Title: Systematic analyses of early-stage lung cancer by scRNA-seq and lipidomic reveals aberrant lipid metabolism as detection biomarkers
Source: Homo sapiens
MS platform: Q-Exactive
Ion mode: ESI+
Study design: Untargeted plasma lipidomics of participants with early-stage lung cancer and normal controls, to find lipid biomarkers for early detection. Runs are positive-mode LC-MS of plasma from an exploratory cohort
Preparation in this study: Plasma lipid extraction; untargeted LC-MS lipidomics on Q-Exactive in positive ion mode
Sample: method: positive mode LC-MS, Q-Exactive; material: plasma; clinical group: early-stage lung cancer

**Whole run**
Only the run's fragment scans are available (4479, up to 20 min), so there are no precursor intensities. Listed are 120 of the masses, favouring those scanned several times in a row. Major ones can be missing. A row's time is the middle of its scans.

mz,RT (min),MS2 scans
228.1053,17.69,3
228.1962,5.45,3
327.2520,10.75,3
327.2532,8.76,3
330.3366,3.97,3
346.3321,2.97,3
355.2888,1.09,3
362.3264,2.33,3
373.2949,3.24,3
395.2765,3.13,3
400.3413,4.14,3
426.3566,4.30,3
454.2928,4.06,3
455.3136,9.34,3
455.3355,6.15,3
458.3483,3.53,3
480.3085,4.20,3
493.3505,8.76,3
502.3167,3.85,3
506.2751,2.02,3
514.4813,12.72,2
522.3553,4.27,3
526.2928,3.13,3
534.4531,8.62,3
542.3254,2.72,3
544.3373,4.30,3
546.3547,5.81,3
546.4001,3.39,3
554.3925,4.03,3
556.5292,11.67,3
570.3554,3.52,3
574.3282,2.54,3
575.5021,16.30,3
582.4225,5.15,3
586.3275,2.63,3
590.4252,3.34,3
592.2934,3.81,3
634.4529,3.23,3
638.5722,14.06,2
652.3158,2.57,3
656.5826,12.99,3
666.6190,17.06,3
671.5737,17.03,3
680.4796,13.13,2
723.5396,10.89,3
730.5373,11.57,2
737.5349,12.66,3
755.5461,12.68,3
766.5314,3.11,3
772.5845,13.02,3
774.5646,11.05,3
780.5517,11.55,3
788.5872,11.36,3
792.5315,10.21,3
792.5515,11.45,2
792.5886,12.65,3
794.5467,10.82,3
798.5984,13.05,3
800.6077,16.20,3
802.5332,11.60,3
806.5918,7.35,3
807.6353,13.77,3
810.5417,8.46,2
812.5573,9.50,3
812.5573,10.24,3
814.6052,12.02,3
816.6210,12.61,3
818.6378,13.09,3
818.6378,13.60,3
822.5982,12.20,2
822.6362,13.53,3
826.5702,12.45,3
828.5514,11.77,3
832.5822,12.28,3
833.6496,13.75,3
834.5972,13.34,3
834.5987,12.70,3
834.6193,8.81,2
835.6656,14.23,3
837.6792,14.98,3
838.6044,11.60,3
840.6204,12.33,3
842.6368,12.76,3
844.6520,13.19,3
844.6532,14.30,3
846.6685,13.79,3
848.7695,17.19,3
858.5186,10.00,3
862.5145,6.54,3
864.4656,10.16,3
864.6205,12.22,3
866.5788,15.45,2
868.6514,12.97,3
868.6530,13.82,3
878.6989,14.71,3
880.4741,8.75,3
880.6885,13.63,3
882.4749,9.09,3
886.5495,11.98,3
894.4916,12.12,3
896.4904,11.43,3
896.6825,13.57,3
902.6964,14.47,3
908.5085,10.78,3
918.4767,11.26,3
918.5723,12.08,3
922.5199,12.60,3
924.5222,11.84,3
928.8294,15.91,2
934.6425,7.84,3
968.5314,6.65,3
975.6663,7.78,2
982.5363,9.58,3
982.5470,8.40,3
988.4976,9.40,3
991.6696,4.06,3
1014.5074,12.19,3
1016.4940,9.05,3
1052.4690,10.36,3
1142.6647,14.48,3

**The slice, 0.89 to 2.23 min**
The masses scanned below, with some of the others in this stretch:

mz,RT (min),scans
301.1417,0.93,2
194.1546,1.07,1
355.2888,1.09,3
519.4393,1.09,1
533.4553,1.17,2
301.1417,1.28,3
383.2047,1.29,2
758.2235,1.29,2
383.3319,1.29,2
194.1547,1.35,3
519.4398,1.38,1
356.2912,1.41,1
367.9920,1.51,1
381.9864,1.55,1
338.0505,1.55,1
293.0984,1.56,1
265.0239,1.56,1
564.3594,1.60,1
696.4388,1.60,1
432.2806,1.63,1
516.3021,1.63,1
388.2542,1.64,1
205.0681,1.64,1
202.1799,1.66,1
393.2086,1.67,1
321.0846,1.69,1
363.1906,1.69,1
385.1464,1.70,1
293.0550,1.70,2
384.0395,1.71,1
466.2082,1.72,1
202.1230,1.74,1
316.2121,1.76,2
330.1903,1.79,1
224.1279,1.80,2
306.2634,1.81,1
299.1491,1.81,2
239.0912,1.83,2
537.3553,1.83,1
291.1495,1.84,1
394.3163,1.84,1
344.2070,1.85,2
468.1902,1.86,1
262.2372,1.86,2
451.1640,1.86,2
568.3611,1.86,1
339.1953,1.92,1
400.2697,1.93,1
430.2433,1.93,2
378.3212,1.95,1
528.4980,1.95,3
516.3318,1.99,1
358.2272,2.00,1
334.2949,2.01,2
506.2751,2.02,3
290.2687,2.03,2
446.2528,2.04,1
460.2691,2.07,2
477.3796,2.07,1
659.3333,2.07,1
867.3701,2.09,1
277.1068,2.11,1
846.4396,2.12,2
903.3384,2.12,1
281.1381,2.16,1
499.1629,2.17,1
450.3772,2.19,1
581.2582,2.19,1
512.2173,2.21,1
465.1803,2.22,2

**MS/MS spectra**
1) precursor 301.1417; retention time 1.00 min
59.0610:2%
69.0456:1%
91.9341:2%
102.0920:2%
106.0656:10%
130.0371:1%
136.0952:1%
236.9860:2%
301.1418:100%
Small ions: 106.0656 C7H8N+, 69.0456 C3H5N2+, 59.0610 C2H7N2+. Formula candidates: C14H17N6O2+ 0.10.

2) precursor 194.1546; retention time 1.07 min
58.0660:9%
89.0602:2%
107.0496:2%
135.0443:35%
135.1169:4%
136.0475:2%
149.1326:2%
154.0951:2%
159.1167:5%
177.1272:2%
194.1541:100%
C12H20NO+; most likely C12H19NO as [M+H]+. No structure assigned.

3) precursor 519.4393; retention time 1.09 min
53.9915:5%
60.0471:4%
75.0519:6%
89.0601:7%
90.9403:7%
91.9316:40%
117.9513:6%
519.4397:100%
The ion is C31H60NaO4+. Another ion of the same compound would help confirm this.

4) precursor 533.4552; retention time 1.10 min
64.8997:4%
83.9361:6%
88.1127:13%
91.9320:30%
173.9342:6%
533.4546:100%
The ion is C32H62NaO4+. Another ion of the same compound would help confirm this.

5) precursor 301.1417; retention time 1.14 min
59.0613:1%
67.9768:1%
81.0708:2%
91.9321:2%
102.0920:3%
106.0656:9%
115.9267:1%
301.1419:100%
Small ions: 106.0656 C7H8N+, 81.0708 C6H9+, 59.0613 C2H7N2+.

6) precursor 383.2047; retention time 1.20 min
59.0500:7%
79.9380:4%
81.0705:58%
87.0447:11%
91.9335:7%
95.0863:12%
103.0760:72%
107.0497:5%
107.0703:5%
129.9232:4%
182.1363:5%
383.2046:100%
Best ion formula, uncertain: C16H27N6O5+. The call may need more than this one scan.
Structure candidates for C16H26N6O5 [M+H]+, most likely first:
- 30% PyroGlu-Pro-Arg, NC(N)=NCCCC(NC(=O)C1CCCN1C(=O)C1CCC(=O)N1)C(=O)O
- 70% not listed
Annotated peaks:
- m/z 383.2046 C16H27N6O5+ (precursor)
- m/z 107.0703 C4H11O3+
- m/z 107.0497 C7H7O+
- m/z 103.0760 C5H11O2+
- m/z 95.0863 C7H11+
- m/z 87.0447 C4H7O2+
- m/z 81.0705 C6H9+
- m/z 59.0500 C3H7O+

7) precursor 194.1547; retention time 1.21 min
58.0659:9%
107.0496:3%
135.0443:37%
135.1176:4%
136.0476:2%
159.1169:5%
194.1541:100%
C12H20NO+; most likely C12H19NO as [M+H]+. No structure assigned.

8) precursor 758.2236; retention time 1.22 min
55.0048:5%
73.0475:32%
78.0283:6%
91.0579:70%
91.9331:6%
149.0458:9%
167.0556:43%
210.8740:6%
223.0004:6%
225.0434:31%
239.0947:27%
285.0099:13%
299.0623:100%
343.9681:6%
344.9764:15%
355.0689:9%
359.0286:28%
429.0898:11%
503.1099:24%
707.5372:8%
Likely siloxane background ion.

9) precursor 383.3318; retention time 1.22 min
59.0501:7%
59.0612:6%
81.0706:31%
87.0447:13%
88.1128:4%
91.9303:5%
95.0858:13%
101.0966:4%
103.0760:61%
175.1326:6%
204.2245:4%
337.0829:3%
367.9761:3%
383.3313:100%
Best ion formula, uncertain: C27H43O+. A better scan would help confirm this.

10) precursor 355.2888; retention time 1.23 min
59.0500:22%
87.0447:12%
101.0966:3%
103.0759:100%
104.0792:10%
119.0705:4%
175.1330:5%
C17H40NO6+; most likely C17H36O6 as [M+NH4]+. No structure assigned. What was isolated is the M+1 isotope of that ion.

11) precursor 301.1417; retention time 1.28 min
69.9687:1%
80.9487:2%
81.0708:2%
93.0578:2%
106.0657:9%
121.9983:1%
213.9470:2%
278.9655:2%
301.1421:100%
Small ions: 106.0657 C7H8N+, 81.0708 C6H9+.

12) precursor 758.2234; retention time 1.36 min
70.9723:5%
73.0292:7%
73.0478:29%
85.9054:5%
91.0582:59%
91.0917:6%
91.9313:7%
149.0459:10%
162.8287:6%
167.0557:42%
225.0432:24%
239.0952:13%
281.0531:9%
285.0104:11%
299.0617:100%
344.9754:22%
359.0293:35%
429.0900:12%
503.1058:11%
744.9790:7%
Likely siloxane background ion.

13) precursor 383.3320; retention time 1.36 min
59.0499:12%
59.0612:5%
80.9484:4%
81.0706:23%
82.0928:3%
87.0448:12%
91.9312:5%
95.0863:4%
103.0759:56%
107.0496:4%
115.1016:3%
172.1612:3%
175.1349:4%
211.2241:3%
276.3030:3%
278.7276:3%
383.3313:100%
The ion is C27H43O+. A better scan would help confirm this.

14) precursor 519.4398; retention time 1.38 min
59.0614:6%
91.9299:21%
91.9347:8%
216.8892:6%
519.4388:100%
Best ion formula, uncertain: C31H60NaO4+. Another ion of the same compound would help confirm this.

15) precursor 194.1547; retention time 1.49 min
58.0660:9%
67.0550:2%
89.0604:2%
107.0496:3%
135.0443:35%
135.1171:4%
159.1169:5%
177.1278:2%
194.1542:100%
C12H20NO+; most likely C12H19NO as [M+H]+. No structure assigned.

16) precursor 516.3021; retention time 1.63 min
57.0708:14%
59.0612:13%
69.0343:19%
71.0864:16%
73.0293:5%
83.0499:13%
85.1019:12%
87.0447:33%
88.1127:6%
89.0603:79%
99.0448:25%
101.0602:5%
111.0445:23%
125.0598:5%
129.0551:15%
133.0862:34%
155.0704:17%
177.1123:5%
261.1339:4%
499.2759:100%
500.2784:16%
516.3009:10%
C22H46NO12+; most likely C22H42O12 as [M+NH4]+. No structure assigned.
Structure candidates for C22H42O12 [M+NH4]+, most likely first:
- 21% OCCOCCOCCOCCOC1COC2C(OCCOCCOCCOCCO)COC12
- 3% O=C(CCCCC(=O)OCCOCCOCCOCCO)OCCOCCOCCOCCO
- 76% not listed
Annotated peaks:
- m/z 516.3009 C22H46NO12+ (precursor)
- m/z 499.2759 C22H43O12+ (loss of NH3)
- m/z 261.1339 C12H21O6+
- m/z 177.1123 C8H17O4+
- m/z 155.0704 C8H11O3+
- m/z 133.0862 C6H13O3+
- m/z 129.0551 C6H9O3+
- m/z 125.0598 C7H9O2+
- m/z 111.0445 C6H7O2+
- m/z 101.0602 C5H9O2+
- m/z 99.0448 C5H7O2+
- m/z 89.0603 C4H9O2+
- m/z 87.0447 C4H7O2+
- m/z 85.1019 C6H13+
- m/z 83.0499 C5H7O+
- m/z 73.0293 C3H5O2+
- m/z 71.0864 C5H11+
- m/z 69.0343 C4H5O+
- m/z 57.0708 C4H9+

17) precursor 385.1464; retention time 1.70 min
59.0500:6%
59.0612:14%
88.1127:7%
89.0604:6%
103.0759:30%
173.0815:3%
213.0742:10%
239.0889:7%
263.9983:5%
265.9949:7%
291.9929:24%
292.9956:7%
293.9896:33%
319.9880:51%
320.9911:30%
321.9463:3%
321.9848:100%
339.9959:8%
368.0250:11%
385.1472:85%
The ion is C16H26NaO9+. A better scan would help confirm this. Some main peaks are unassigned, so the spectrum may be mixed.

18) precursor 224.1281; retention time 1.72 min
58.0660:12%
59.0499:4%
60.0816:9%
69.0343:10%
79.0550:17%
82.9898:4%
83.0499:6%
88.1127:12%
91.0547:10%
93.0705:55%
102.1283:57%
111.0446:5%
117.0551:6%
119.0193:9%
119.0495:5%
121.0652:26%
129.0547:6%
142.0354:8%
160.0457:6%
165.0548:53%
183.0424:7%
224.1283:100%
The ion is C12H18NO3+.
Annotated peaks:
- m/z 224.1283 C12H18NO3+ (precursor)
- m/z 165.0548 C9H9O3+ (loss of C3H9N)
- m/z 129.0547 C6H9O3+ (loss of C6H9N)
- m/z 121.0652 C8H9O+
- m/z 119.0495 C8H7O+
- m/z 117.0551 C5H9O3+
- m/z 111.0446 C6H7O2+
- m/z 93.0705 C7H9+
- m/z 91.0547 C7H7+
- m/z 88.1127 C5H14N+
- m/z 83.0499 C5H7O+
- m/z 79.0550 C6H7+
- m/z 69.0343 C4H5O+
- m/z 60.0816 C3H10N+
- m/z 59.0499 C3H7O+
- m/z 58.0660 C3H8N+

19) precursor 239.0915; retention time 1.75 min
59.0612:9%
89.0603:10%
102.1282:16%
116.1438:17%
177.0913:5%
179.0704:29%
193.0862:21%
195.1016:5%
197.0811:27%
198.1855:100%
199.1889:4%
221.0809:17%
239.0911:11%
C12H15O5+; most likely C12H14O5 as [M+H]+. No structure assigned. Some main peaks are unassigned, so the spectrum may be mixed.

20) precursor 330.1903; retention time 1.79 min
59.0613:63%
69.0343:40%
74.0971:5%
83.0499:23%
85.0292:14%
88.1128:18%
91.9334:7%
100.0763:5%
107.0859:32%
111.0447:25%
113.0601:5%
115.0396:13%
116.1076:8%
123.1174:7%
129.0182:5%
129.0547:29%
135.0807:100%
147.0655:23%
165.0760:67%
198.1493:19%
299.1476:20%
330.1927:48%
Best ion formula, uncertain: C16H28NO6+.
Annotated peaks:
- m/z 330.1927 C16H28NO6+ (precursor)
- m/z 198.1493 C11H20NO2+
- m/z 165.0760 C6H13O5+
- m/z 147.0655 C6H11O4+
- m/z 135.0807 C9H11O+
- m/z 129.0547 C6H9O3+
- m/z 129.0182 C5H5O4+
- m/z 123.1174 C9H15+
- m/z 116.1076 C6H14NO+
- m/z 115.0396 C5H7O3+
- m/z 113.0601 C6H9O2+
- m/z 111.0447 C6H7O2+
- m/z 107.0859 C8H11+
- m/z 100.0763 C5H10NO+
- m/z 88.1128 C5H14N+
- m/z 85.0292 C4H5O2+
- m/z 83.0499 C5H7O+
- m/z 74.0971 C4H12N+
- m/z 69.0343 C4H5O+

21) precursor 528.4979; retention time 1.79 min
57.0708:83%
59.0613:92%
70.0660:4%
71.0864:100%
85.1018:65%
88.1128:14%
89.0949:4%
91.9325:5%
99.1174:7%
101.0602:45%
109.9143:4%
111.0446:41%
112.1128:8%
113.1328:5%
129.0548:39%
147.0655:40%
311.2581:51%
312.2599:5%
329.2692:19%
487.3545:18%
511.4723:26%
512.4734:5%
C32H66NO4+; most likely C32H62O4 as [M+NH4]+. No structure assigned. Class: Fatty Acyls.
Structure candidates for C32H62O4 [M+NH4]+, most likely first:
- 16% bis(11-methyldodecyl) hexanedioate, CC(C)CCCCCCCCCCOC(=O)CCCCC(=O)OCCCCCCCCCCC(C)C
- 12% ditridecyl hexanedioate, CCCCCCCCCCCCCOC(=O)CCCCC(=O)OCCCCCCCCCCCCC
- 72% not listed
Annotated peaks:
- m/z 511.4723 C32H63O4+ (loss of NH3)
- m/z 329.2692 C19H37O4+
- m/z 147.0655 C6H11O4+
- m/z 129.0548 C6H9O3+
- m/z 113.1328 C8H17+
- m/z 111.0446 C6H7O2+
- m/z 101.0602 C5H9O2+
- m/z 99.1174 C7H15+
- m/z 85.1018 C6H13+
- m/z 71.0864 C5H11+
- m/z 57.0708 C4H9+

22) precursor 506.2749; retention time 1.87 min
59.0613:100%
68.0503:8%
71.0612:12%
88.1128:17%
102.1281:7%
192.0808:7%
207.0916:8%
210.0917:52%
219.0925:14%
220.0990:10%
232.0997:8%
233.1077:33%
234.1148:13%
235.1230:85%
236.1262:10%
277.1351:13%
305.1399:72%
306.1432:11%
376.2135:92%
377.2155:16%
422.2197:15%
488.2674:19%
Best ion formula, uncertain: C27H40NO8+. A better scan would help confirm this.
Annotated peaks:
- m/z 488.2674 C27H38NO7+ (loss of H2O)
- m/z 422.2197 C22H32NO7+ (loss of C5H8O)
- m/z 376.2135 C21H30NO5+
- m/z 305.1399 C17H21O5+
- m/z 235.1230 C13H17NO3+•
- m/z 234.1148 C13H16NO3+
- m/z 232.0997 C13H14NO3+
- m/z 220.0990 C12H14NO3+
- m/z 210.0917 C14H12NO+
- m/z 192.0808 C14H10N+

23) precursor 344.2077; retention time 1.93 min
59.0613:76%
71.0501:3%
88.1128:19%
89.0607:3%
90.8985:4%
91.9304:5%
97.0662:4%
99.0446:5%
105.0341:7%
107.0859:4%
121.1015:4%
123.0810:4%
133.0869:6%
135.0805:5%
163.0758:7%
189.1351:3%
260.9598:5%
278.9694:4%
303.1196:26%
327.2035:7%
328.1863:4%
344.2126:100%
Small ions: 121.1015 C9H13+, 107.0859 C8H11+, 97.0662 C6H9O+, 88.1128 C5H14N+, 59.0613 C2H7N2+.

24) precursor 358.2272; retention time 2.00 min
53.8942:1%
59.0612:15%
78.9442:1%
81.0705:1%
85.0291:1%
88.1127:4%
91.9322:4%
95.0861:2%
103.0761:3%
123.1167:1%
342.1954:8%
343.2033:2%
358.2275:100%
Small ions: 95.0861 C7H11+, 88.1127 C5H14N+, 85.0291 C4H5O2+, 81.0705 C6H9+, 59.0612 C2H7N2+.

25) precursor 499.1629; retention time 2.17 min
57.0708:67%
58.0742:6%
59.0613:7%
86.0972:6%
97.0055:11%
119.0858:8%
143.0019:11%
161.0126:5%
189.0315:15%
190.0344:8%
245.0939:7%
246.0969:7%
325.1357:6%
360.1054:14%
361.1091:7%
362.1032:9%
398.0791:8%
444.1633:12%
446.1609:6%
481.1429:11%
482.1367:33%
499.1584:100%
Likely metal adduct ion.

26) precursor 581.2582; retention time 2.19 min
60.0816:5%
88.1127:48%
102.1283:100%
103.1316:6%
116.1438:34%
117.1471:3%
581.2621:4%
Small ions: 116.1438 C7H18N+, 102.1283 C6H16N+, 88.1127 C5H14N+, 60.0816 C3H10N+.

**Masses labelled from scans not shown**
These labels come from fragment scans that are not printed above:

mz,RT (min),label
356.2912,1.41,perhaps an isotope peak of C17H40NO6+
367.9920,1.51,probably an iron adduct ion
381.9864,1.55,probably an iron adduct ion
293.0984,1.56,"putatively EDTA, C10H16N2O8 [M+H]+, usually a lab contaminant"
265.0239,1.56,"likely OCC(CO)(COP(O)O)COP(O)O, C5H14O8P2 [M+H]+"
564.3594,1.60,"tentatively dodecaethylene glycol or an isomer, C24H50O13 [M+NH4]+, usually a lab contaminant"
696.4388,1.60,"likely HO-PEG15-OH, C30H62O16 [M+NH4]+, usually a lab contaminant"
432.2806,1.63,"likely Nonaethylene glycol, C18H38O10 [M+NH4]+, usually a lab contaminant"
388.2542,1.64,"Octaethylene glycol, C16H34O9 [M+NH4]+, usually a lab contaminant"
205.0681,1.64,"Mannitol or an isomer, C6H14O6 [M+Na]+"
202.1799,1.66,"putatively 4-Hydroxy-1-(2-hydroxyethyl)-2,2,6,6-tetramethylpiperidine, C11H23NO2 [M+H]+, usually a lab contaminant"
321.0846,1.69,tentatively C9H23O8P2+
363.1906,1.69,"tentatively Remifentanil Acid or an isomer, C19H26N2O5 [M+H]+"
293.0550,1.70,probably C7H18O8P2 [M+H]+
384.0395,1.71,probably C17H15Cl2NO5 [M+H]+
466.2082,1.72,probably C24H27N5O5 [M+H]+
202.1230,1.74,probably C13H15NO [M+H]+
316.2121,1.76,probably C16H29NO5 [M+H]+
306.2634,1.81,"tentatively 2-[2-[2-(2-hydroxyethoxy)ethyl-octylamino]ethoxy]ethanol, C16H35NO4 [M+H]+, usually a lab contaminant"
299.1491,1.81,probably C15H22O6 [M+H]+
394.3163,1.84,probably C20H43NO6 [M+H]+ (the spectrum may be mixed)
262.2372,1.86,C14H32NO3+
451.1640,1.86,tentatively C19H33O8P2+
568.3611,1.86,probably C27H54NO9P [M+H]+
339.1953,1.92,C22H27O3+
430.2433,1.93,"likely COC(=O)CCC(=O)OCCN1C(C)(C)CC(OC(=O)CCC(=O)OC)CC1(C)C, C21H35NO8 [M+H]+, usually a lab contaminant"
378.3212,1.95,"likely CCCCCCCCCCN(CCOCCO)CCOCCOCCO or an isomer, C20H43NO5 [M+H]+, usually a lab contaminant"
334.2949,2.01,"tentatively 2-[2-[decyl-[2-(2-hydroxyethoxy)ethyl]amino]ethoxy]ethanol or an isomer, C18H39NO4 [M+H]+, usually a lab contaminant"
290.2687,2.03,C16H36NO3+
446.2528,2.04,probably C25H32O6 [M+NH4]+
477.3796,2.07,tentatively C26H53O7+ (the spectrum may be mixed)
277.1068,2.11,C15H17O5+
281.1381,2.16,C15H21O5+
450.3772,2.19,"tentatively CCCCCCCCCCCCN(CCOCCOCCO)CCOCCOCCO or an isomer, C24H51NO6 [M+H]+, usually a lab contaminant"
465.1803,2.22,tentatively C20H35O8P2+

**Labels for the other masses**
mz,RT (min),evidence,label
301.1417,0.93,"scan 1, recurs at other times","unlabelled (perhaps background, or a peak's tail)"
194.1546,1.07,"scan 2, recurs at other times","probably C12H19NO [M+H]+ (perhaps background, or a peak's tail)"
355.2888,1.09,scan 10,perhaps an isotope peak of C17H40NO6+
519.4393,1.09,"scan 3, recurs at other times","probably C31H60NaO4+ (perhaps background, or a peak's tail)"
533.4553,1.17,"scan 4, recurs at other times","probably C32H62NaO4+ (perhaps background, or a peak's tail)"
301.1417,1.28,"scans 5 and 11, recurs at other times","unlabelled (perhaps background, or a peak's tail)"
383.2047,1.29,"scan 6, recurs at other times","tentatively C16H27N6O5+ (perhaps background, or a peak's tail)"
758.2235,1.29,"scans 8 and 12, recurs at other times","probably a siloxane background ion (perhaps background, or a peak's tail)"
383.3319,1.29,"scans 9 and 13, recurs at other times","tentatively C27H43O+ (perhaps background, or a peak's tail)"
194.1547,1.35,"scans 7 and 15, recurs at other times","probably C12H19NO [M+H]+ (perhaps background, or a peak's tail)"
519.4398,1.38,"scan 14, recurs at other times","tentatively C31H60NaO4+ (perhaps background, or a peak's tail)"
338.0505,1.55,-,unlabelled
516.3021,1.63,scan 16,probably C22H42O12 [M+NH4]+
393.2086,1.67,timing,"probably [M+Na]+ of the molecule that gives 388.2542 (Octaethylene glycol), usually a lab contaminant"
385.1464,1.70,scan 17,probably C16H26NaO9+ (the spectrum may be mixed)
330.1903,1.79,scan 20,tentatively C16H28NO6+
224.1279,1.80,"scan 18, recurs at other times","C12H18NO3+ (perhaps background, or a peak's tail)"
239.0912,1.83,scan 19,probably C12H14O5 [M+H]+ (the spectrum may be mixed)
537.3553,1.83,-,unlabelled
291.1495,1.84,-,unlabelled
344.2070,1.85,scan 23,unlabelled
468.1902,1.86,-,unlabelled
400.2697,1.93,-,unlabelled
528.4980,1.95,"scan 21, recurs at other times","probably C32H62O4 [M+NH4]+ (perhaps background, or a peak's tail)"
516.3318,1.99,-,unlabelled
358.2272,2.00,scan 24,unlabelled
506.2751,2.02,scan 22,tentatively C27H40NO8+
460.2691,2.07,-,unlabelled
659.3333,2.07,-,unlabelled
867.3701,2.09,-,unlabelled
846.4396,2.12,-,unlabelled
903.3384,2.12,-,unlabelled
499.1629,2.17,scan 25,probably a metal adduct ion
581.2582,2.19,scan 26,unlabelled
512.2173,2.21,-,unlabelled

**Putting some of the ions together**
- At 1.64 min, 2 masses probably come from one molecule, Octaethylene glycol (C16H34O9), usually a lab contaminant: 388.2542 [M+NH4]+ and 393.2086 [M+Na]+.